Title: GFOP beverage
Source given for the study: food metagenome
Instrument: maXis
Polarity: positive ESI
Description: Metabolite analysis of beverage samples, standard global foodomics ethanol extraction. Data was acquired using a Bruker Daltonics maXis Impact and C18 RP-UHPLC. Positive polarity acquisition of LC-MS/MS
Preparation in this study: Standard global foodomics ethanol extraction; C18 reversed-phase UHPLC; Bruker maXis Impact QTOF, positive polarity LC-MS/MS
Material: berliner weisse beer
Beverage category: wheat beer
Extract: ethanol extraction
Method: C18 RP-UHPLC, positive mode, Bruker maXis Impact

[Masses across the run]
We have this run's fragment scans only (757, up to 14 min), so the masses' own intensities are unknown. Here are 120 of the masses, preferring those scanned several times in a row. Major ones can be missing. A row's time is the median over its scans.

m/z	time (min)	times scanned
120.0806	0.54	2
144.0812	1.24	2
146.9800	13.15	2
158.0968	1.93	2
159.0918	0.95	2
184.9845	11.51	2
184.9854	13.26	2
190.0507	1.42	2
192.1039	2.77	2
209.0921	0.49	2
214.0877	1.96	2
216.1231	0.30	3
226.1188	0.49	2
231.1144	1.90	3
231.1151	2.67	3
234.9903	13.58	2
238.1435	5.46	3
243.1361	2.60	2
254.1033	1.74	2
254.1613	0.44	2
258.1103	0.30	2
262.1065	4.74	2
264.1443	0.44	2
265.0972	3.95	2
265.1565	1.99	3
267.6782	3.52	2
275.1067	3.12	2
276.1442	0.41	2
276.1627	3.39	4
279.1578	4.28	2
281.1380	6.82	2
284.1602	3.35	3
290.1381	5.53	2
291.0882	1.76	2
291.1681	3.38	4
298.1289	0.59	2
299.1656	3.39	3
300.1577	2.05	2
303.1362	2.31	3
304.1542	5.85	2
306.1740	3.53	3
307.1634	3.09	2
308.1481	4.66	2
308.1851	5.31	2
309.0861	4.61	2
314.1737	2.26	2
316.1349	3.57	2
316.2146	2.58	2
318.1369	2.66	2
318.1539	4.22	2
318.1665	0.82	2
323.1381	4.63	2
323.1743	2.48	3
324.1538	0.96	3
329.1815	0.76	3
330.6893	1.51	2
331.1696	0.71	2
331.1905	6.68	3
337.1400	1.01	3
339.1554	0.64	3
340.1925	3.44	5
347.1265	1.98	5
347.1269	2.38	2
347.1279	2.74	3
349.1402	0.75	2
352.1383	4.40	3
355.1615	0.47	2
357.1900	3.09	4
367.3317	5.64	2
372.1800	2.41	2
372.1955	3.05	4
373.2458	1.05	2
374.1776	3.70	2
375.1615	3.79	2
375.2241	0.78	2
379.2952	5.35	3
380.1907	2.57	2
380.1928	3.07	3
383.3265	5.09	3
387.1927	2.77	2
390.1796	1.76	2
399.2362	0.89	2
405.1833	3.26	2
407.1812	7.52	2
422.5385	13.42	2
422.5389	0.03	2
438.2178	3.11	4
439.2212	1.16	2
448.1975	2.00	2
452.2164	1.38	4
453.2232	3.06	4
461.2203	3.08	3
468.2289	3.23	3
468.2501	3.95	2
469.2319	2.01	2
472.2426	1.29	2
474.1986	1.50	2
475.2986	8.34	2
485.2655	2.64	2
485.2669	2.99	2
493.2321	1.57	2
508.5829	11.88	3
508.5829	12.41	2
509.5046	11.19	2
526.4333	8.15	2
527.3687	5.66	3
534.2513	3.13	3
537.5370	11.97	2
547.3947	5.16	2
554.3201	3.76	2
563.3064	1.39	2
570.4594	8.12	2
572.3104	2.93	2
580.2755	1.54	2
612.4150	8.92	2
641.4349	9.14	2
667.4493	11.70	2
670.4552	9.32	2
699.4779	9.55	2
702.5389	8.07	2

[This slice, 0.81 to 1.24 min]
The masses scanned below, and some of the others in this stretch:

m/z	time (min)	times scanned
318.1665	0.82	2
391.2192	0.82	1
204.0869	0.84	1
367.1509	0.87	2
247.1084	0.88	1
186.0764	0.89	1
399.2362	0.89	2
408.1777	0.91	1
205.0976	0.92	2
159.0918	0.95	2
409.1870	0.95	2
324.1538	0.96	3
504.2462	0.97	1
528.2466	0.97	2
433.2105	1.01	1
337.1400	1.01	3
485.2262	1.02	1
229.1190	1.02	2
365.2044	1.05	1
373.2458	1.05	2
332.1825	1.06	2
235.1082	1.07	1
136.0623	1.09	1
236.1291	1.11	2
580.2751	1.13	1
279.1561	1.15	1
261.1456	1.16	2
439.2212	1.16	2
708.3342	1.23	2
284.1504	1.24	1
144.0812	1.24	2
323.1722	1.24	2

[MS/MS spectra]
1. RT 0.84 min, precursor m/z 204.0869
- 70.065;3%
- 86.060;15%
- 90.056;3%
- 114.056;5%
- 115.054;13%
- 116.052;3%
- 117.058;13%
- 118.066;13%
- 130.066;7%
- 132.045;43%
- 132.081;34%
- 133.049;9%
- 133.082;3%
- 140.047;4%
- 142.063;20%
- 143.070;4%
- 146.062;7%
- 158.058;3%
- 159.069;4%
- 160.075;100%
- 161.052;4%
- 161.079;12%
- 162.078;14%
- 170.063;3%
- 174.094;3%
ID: By mass alone: 130.066 C9H8N+, 118.066 C8H8N+, 86.060 C4H8NO+. No confident formula. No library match.

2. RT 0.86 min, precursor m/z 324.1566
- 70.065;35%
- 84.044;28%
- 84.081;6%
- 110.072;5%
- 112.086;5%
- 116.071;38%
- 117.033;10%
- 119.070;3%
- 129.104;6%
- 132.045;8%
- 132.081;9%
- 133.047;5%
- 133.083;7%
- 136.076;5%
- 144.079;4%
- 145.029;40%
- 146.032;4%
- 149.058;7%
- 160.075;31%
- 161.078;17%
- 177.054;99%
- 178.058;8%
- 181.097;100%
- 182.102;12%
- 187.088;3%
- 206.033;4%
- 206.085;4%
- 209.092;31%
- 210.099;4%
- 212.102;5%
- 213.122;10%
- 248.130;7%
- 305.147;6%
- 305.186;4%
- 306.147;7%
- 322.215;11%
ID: Ion C15H22N3O5+, likely [M+H]+ of C15H21N3O5; structure open. (p = 0.89).
Ranked candidates for C15H21N3O5 [M+H]+: O=C1CCC(C(=O)N2CCCC2C(=O)N2CCCC2C(=O)O)N1 (in silico) (22%) | none of these (78%)
Assigned peaks: 70.065: C4H8N+ | 84.044: C4H6NO+ | 84.081: C5H10N+ | 110.072: C5H8N3+ | 112.086: C5H10N3+ | 116.071: C5H10NO2+ | 117.033: C8H5O+ | 129.104: C6H13N2O+ loss of C9H9NO4 | 132.045: C8H6NO+ loss of C7H16N2O4 | 132.081: C9H10N+ loss of C6H12N2O5 | 136.076: C8H10NO+ loss of C7H12N2O4 | 145.029: C9H5O2+ loss of C6H17N3O3 | 160.075: C10H10NO+ loss of C5H12N2O4 | 177.054: C10H9O3+ loss of C5H13N3O2 | 181.097: C9H13N2O2+ loss of C6H9NO3 | 209.092: C10H13N2O3+ loss of C5H9NO2 | 212.102: C9H14N3O3+ loss of C6H8O2 | 213.122: C10H17N2O3+ loss of C5H5NO2 | 248.130: C14H18NO3+ loss of CH4N2O2 | 306.147: C15H20N3O4+ loss of H2O

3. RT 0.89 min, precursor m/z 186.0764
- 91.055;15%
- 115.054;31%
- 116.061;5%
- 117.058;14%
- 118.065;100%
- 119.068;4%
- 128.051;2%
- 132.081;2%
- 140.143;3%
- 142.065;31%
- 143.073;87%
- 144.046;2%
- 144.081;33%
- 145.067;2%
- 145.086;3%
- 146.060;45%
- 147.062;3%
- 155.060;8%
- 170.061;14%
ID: By mass alone: 118.065 C8H8N+. No confident formula. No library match.

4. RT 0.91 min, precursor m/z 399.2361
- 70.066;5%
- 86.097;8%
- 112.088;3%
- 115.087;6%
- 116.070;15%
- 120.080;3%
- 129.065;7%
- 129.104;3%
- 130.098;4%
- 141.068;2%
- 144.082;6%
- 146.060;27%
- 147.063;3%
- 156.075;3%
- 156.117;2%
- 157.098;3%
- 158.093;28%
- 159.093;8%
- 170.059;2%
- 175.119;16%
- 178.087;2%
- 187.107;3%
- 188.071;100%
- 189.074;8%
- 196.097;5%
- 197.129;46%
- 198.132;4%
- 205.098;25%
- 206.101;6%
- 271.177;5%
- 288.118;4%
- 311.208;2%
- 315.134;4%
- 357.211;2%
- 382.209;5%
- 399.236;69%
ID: [M+H]+ of C17H30N6O5; a weak lead is Pyroglutamylisoleucylarginine, CCC(C)C(NC(=O)C1CCC(=O)N1)C(=O)NC(CCCN=C(N)N)C(=O)O or something close to it. (p = 0.65).
Assigned peaks: 70.066: C4H8N+ | 86.097: C5H12N+ | 115.087: C5H11N2O+ | 129.065: C5H9N2O2+ | 144.082: C10H10N+ | 146.060: C9H8NO+ | 158.093: C6H12N3O2+ | 159.093: C10H11N2+ | 175.119: C6H15N4O2+ | 188.071: C11H10NO2+ | 196.097: C10H14NO3+ | 197.129: C10H17N2O2+ | 205.098: C11H13N2O2+ loss of C6H18N4O3 | 271.177: C12H23N4O3+ loss of C5H8N2O2 | 382.209: C17H28N5O5+ loss of NH3 | 399.236: C17H31N6O5+ precursor

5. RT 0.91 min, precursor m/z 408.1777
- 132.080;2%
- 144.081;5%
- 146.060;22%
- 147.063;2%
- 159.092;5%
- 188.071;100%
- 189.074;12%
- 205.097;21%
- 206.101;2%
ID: [M+CH3CN+H]+ of C17H22N2O7; a weak lead is 1-beta-D-Glucopyranosyl-L-tryptophan, NC(Cc1cn(C2OC(CO)C(O)C(O)C2O)c2ccccc12)C(=O)O or something close to it. Another ion of the same compound would help confirm this. (p = 0.53).
Assigned peaks: 144.081: C10H10N+ | 146.060: C9H8NO+ | 159.092: C10H11N2+ | 188.071: C11H10NO2+ | 205.097: C11H13N2O2+

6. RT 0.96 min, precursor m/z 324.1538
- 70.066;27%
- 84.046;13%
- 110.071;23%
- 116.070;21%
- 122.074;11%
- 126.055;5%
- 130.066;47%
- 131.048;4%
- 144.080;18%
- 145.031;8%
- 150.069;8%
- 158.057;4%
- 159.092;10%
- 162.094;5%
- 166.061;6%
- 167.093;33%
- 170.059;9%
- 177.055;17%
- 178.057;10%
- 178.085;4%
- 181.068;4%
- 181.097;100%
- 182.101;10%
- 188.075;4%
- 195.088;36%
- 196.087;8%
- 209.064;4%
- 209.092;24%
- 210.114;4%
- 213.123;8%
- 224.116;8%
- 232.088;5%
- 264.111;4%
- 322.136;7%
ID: Best ion formula, uncertain: C15H22N3O5+. (p = 0.61).
Ranked candidates for C15H21N3O5 [M+H]+: O=C1CCC(C(=O)N2CCCC2C(=O)N2CCCC2C(=O)O)N1 (in silico) (15%) | none of these (85%)
Assigned peaks: 70.066: C4H8N+ | 84.046: C4H6NO+ | 110.071: C5H8N3+ | 116.070: C5H10NO2+ | 126.055: C6H8NO2+ loss of C9H14N2O3 | 130.066: C9H8N+ loss of C6H14N2O5 | 144.080: C10H10N+ loss of C5H12N2O5 | 158.057: C5H8N3O3+ loss of C10H14O2 | 159.092: C10H11N2+ loss of C5H11NO5 | 166.061: C7H8N3O2+ loss of C8H14O3 | 170.059: C11H8NO+ | 177.055: C10H9O3+ loss of C5H13N3O2 | 178.085: C10H12NO2+ loss of C5H10N2O3 | 181.097: C9H13N2O2+ loss of C6H9NO3 | 196.087: C12H10N3+ | 209.092: C10H13N2O3+ loss of C5H9NO2 | 210.114: C11H16NO3+ loss of C4H6N2O2 | 213.123: C10H17N2O3+ loss of C5H5NO2 | 224.116: C14H14N3+

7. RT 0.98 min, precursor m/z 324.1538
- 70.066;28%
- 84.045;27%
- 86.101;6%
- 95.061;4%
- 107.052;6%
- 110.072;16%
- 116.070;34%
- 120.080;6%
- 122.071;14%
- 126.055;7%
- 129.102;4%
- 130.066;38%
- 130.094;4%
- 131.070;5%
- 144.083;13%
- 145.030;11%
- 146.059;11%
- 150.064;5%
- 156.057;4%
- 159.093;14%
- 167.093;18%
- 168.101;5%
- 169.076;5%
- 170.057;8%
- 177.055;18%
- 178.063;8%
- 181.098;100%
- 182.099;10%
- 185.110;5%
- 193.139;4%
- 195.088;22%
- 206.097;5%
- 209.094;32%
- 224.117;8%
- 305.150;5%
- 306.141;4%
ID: Best ion formula, uncertain: C15H22N3O5+. (p = 0.61).
Ranked candidates for C15H21N3O5 [M+H]+: O=C1CCC(C(=O)N2CCCC2C(=O)N2CCCC2C(=O)O)N1 (in silico) (15%) | none of these (85%)
Assigned peaks: 70.066: C4H8N+ | 84.045: C4H6NO+ | 95.061: C5H7N2+ | 110.072: C5H8N3+ | 116.070: C5H10NO2+ | 120.080: C8H10N+ | 122.071: C6H8N3+ | 126.055: C6H8NO2+ loss of C9H14N2O3 | 129.102: C6H13N2O+ loss of C9H9NO4 | 130.066: C9H8N+ loss of C6H14N2O5 | 145.030: C9H5O2+ loss of C6H17N3O3 | 146.059: C9H8NO+ loss of C6H14N2O4 | 167.093: C6H15O5+ loss of C9H7N3 | 168.101: C9H14NO2+ loss of C6H8N2O3 | 169.076: C11H9N2+ | 170.057: C6H8N3O3+ loss of C9H14O2 | 177.055: C10H9O3+ loss of C5H13N3O2 | 181.098: C9H13N2O2+ loss of C6H9NO3 | 209.094: C10H13N2O3+ loss of C5H9NO2 | 224.117: C14H14N3+

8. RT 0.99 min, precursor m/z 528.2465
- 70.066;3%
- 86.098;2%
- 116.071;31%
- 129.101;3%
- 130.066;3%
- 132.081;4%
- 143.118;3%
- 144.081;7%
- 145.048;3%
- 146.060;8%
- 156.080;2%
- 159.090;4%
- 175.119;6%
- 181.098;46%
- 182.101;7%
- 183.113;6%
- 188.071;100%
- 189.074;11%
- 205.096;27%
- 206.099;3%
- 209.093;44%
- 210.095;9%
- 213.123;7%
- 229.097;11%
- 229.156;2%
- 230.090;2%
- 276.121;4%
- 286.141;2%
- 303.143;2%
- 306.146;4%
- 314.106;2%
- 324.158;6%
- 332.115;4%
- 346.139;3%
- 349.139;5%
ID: By mass alone: 144.081 C10H10N+, 116.071 C5H10NO2+. No confident formula. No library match.

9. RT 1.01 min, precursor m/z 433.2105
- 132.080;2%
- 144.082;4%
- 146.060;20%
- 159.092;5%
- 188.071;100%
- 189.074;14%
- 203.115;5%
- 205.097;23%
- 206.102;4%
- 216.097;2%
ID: Ion C21H29N4O6+, likely [M+H]+ of C21H28N4O6; structure open. (p = 0.98).
Assigned peaks: 144.082: C10H10N+ | 146.060: C9H8NO+ | 159.092: C10H11N2+ | 188.071: C11H10NO2+ | 203.115: C7H15N4O3+ | 205.097: C11H13N2O2+

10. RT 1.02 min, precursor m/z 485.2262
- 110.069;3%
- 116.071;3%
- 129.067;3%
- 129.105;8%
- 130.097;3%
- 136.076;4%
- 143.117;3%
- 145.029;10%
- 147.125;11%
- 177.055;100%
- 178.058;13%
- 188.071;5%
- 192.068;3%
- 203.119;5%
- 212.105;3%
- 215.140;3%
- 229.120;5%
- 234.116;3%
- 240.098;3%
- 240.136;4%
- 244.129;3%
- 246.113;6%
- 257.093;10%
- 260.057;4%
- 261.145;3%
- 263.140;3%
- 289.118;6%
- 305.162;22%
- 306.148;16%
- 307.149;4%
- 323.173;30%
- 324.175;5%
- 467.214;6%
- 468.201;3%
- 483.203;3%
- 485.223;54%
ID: Precursor loses C6H10O5 to 323.173, C6H12O6 to 305.162. By mass alone: 147.125 C5H15N4O+. Ranked ion formulas (unconfirmed): C26H33N2O7+, score 0.31; C21H33N4O9+, score 0.18. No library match.

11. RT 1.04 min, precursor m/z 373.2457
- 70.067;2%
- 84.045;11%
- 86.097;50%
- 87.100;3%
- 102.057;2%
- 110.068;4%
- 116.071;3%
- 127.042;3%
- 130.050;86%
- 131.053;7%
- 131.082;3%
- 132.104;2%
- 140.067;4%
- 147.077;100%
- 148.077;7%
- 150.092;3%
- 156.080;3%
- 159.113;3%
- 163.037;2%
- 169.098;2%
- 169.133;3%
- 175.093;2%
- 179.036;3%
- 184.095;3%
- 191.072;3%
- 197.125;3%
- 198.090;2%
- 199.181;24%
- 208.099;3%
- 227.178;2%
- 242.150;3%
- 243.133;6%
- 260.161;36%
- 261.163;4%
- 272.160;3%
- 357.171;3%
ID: Ion C17H33N4O5+, likely [M+H]+ of C17H32N4O5; structure open. (p = 0.98). Class: Polypeptides.
Ranked candidates for C17H32N4O5 [M+H]+: Leu-Leu-Gln, CC(C)CC(N)C(=O)NC(CC(C)C)C(=O)NC(CCC(N)=O)C(=O)O (12%) | Ile-Ile-Gln, CCC(C)C(N)C(=O)NC(C(=O)NC(CCC(N)=O)C(=O)O)C(C)CC (9%) | Leu-Ile-Gln, CCC(C)C(NC(=O)C(N)CC(C)C)C(=O)NC(CCC(N)=O)C(=O)O (8%) | Ile-Leu-Gln, CCC(C)C(N)C(=O)NC(CC(C)C)C(=O)NC(CCC(N)=O)C(=O)O (7%) | none of these (64%)
Assigned peaks: 84.045: C4H6NO+ | 86.097: C5H12N+ | 130.050: C5H8NO3+ | 147.077: C5H11N2O3+ | 199.181: C11H23N2O+ loss of C6H10N2O4 | 243.133: C11H19N2O4+ loss of C6H14N2O | 260.161: C11H22N3O4+ loss of C6H11NO

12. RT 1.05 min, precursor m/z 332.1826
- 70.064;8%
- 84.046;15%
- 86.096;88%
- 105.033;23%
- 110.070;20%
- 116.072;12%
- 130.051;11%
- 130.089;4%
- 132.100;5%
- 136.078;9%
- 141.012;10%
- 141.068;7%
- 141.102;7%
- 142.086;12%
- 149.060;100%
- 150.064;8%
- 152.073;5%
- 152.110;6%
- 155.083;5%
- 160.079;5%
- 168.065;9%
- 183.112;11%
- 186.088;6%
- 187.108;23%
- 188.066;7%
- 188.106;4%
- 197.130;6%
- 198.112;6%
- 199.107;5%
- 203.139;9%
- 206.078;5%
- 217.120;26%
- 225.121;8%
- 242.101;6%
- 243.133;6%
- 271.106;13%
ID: By mass alone: 116.072 C5H10NO2+, 86.096 C5H12N+, 84.046 C4H6NO+, 70.064 C4H8N+. Possible markers: 86.096 (leucine or isoleucine immonium), 84.046 (glutamate or glutamine fragment). Ranked ion formulas (unconfirmed): C14H26N3O6+, score 0.17. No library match.

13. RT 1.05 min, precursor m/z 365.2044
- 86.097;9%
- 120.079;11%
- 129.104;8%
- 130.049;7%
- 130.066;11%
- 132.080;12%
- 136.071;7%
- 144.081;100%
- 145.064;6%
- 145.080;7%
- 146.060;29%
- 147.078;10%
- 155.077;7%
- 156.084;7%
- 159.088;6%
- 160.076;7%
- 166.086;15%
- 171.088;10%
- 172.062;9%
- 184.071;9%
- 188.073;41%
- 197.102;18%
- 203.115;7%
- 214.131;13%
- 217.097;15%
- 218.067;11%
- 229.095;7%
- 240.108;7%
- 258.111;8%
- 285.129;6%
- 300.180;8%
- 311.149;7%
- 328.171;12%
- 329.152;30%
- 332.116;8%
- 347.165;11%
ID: By mass alone: 129.104 C6H13N2O+, 86.097 C5H12N+. No confident formula. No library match.

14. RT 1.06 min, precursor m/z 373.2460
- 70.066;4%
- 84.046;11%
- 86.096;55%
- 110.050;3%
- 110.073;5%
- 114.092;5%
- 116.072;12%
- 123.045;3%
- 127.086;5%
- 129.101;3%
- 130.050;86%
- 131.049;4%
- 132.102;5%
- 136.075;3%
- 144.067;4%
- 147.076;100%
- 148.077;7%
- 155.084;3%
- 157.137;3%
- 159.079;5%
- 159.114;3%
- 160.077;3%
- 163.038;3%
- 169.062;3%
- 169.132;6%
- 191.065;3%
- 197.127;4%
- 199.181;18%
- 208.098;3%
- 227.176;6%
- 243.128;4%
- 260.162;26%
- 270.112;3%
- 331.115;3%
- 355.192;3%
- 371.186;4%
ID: Ion C17H33N4O5+, likely [M+H]+ of C17H32N4O5; structure open. (p = 0.96). Class: Polypeptides.
Ranked candidates for C17H32N4O5 [M+H]+: Leu-Leu-Gln, CC(C)CC(N)C(=O)NC(CC(C)C)C(=O)NC(CCC(N)=O)C(=O)O (12%) | Ile-Ile-Gln, CCC(C)C(N)C(=O)NC(C(=O)NC(CCC(N)=O)C(=O)O)C(C)CC (9%) | Leu-Ile-Gln, CCC(C)C(NC(=O)C(N)CC(C)C)C(=O)NC(CCC(N)=O)C(=O)O (8%) | Ile-Leu-Gln, CCC(C)C(N)C(=O)NC(CC(C)C)C(=O)NC(CCC(N)=O)C(=O)O (7%) | none of these (64%)
Assigned peaks: 86.096: C5H12N+ | 114.092: C6H12NO+ | 116.072: C5H10NO2+ | 127.086: C6H11N2O+ | 130.050: C5H8NO3+ | 131.049: C9H7O+ | 132.102: C6H14NO2+ | 144.067: C6H10NO3+ | 147.076: C5H11N2O3+ | 148.077: C9H10NO+ | 169.132: C9H17N2O+ | 197.127: C10H17N2O2+ loss of C7H16N2O3 | 199.181: C11H23N2O+ loss of C6H10N2O4 | 227.176: C12H23N2O2+ loss of C5H10N2O3

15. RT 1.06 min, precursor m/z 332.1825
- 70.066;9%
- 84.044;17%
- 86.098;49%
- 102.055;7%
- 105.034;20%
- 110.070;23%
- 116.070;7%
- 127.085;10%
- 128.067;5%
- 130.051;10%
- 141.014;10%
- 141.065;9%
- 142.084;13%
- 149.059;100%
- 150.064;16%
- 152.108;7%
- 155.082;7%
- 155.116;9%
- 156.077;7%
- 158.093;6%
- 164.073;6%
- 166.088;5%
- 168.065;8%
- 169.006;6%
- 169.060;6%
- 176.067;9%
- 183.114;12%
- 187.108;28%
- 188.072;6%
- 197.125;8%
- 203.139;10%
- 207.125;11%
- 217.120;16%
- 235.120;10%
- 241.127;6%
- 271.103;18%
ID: Precursor loses C5H7NO3 to 203.139. By mass alone: 116.070 C5H10NO2+, 102.055 C4H8NO2+, 86.098 C5H12N+, 70.066 C4H8N+. Possible markers: 86.098 (leucine or isoleucine immonium). No confident formula. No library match.

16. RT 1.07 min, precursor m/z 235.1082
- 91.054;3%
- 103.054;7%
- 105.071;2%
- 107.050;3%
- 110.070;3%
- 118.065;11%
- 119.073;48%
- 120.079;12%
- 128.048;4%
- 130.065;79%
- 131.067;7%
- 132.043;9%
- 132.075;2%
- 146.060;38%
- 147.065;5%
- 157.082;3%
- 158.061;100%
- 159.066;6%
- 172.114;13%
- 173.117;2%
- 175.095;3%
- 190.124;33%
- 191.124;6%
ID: Ranked ion formulas (unconfirmed): C12H15N2O3+, score 0.80. If right, neutral C12H14N2O3, [M+H]+. If C12H15N2O3+: peaks explained: 158.061 C10H8NO+, 146.060 C9H8NO+, 132.043 C8H6NO+, 130.065 C9H8N+, 118.065 C8H8N+, 103.054 C8H7+. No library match.

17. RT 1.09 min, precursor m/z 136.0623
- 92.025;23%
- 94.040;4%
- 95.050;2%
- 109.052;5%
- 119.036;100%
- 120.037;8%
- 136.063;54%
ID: Composition C5H6N5+; not identified further. (p = 1.00). Class: Imidazopyrimidines.
Assigned peaks: 92.025: C4H2N3+ loss of CH4N2 | 94.040: C4H4N3+ loss of CH2N2 | 109.052: C4H5N4+ loss of HCN | 119.036: C5H3N4+ loss of NH3 | 136.063: C5H6N5+ precursor

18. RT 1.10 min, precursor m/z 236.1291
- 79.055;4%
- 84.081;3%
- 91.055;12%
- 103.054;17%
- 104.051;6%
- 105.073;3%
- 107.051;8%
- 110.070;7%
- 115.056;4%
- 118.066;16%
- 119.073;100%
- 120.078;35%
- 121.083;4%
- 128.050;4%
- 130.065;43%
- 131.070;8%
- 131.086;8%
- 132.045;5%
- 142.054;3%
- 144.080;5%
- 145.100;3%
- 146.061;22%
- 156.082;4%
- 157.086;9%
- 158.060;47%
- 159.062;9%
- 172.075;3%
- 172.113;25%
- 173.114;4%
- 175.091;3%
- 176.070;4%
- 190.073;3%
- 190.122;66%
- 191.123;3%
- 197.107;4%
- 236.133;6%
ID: Ion C13H18NO3+, likely [M+H]+ of C13H17NO3; structure open. (p = 0.93). Class: Carboxylic acids and derivatives.
Assigned peaks: 79.055: C6H7+ loss of C7H11NO3 | 91.055: C7H7+ loss of C6H11NO3 | 103.054: C8H7+ loss of C5H11NO3 | 104.051: C7H6N+ loss of C6H12O3 | 107.051: C7H7O+ loss of C6H11NO2 | 118.066: C8H8N+ loss of C5H10O3 | 130.065: C9H8N+ loss of C4H10O3 | 131.086: C10H11+ loss of C3H7NO3 | 132.045: C8H6NO+ loss of C5H12O2 | 144.080: C10H10N+ loss of C3H8O3 | 146.061: C9H8NO+ loss of C4H10O2 | 157.086: C8H13O3+ loss of C5H5N | 158.060: C10H8NO+ | 172.113: C12H14N+ loss of CH2O2 + H2O | 190.122: C12H16NO+ loss of CH2O2

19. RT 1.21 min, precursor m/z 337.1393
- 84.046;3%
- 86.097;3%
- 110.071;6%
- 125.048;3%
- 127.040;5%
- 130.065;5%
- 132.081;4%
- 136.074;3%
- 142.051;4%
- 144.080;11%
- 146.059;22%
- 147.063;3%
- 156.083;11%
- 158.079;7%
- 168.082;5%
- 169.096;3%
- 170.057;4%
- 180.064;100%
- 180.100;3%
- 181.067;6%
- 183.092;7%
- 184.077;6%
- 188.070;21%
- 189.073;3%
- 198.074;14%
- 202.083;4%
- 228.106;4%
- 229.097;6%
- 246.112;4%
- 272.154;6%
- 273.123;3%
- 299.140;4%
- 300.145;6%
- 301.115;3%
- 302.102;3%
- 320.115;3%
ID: Composition C16H21N2O6+; not identified further. This scan alone may not settle the call. (p = 0.96).
Assigned peaks: 127.040: C6H7O3+ | 130.065: C9H8N+ | 132.081: C9H10N+ | 142.051: C6H8NO3+ loss of C10H13NO3 | 144.080: C10H10N+ loss of C6H11NO6 | 146.059: C9H8NO+ loss of C7H13NO5 | 168.082: C12H10N+ loss of C4H11NO6 | 180.064: C9H10NO3+ loss of C7H11NO3 | 183.092: C12H11N2+ loss of C4H10O6 | 184.077: C12H10NO+ loss of C4H11NO5 | 188.070: C11H10NO2+ loss of C5H11NO4 | 198.074: C9H12NO4+ loss of C7H9NO2 | 229.097: C13H13N2O2+ loss of C3H8O4

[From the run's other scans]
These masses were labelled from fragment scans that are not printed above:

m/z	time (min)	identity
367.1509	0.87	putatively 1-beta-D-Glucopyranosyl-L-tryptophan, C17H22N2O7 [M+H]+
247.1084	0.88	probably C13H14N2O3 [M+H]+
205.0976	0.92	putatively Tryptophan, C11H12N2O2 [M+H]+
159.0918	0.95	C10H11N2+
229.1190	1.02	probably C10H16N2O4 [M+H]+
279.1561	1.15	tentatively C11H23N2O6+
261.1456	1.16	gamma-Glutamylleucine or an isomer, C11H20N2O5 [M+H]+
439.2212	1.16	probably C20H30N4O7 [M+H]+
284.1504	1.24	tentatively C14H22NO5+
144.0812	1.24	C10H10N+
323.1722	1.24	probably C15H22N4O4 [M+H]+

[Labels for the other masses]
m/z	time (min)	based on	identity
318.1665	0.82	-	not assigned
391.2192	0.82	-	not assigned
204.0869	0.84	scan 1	not assigned
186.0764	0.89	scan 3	not assigned
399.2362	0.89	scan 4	tentatively Pyroglutamylisoleucylarginine or an isomer, C17H30N6O5 [M+H]+
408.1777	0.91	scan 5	tentatively 1-beta-D-Glucopyranosyl-L-tryptophan or an isomer, C17H22N2O7 [M+CH3CN+H]+
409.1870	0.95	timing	probably [2M+H]+ of the molecule that gives 205.0976 (putatively Tryptophan)
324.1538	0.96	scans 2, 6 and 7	probably C15H21N3O5 [M+H]+
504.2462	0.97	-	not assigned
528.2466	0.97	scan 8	not assigned
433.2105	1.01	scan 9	probably C21H28N4O6 [M+H]+
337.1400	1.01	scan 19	probably C16H21N2O6+
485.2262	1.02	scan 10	not assigned
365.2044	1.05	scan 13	not assigned
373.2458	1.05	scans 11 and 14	probably C17H32N4O5 [M+H]+
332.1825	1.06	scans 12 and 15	not assigned
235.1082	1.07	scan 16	not assigned
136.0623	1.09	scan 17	C5H6N5+
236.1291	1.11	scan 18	probably C13H17NO3 [M+H]+
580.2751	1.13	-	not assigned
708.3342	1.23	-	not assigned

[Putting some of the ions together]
- At 0.92 min, 2 masses probably come from one molecule, putatively Tryptophan (C11H12N2O2): 205.0976 [M+H]+ and 409.1870 [2M+H]+.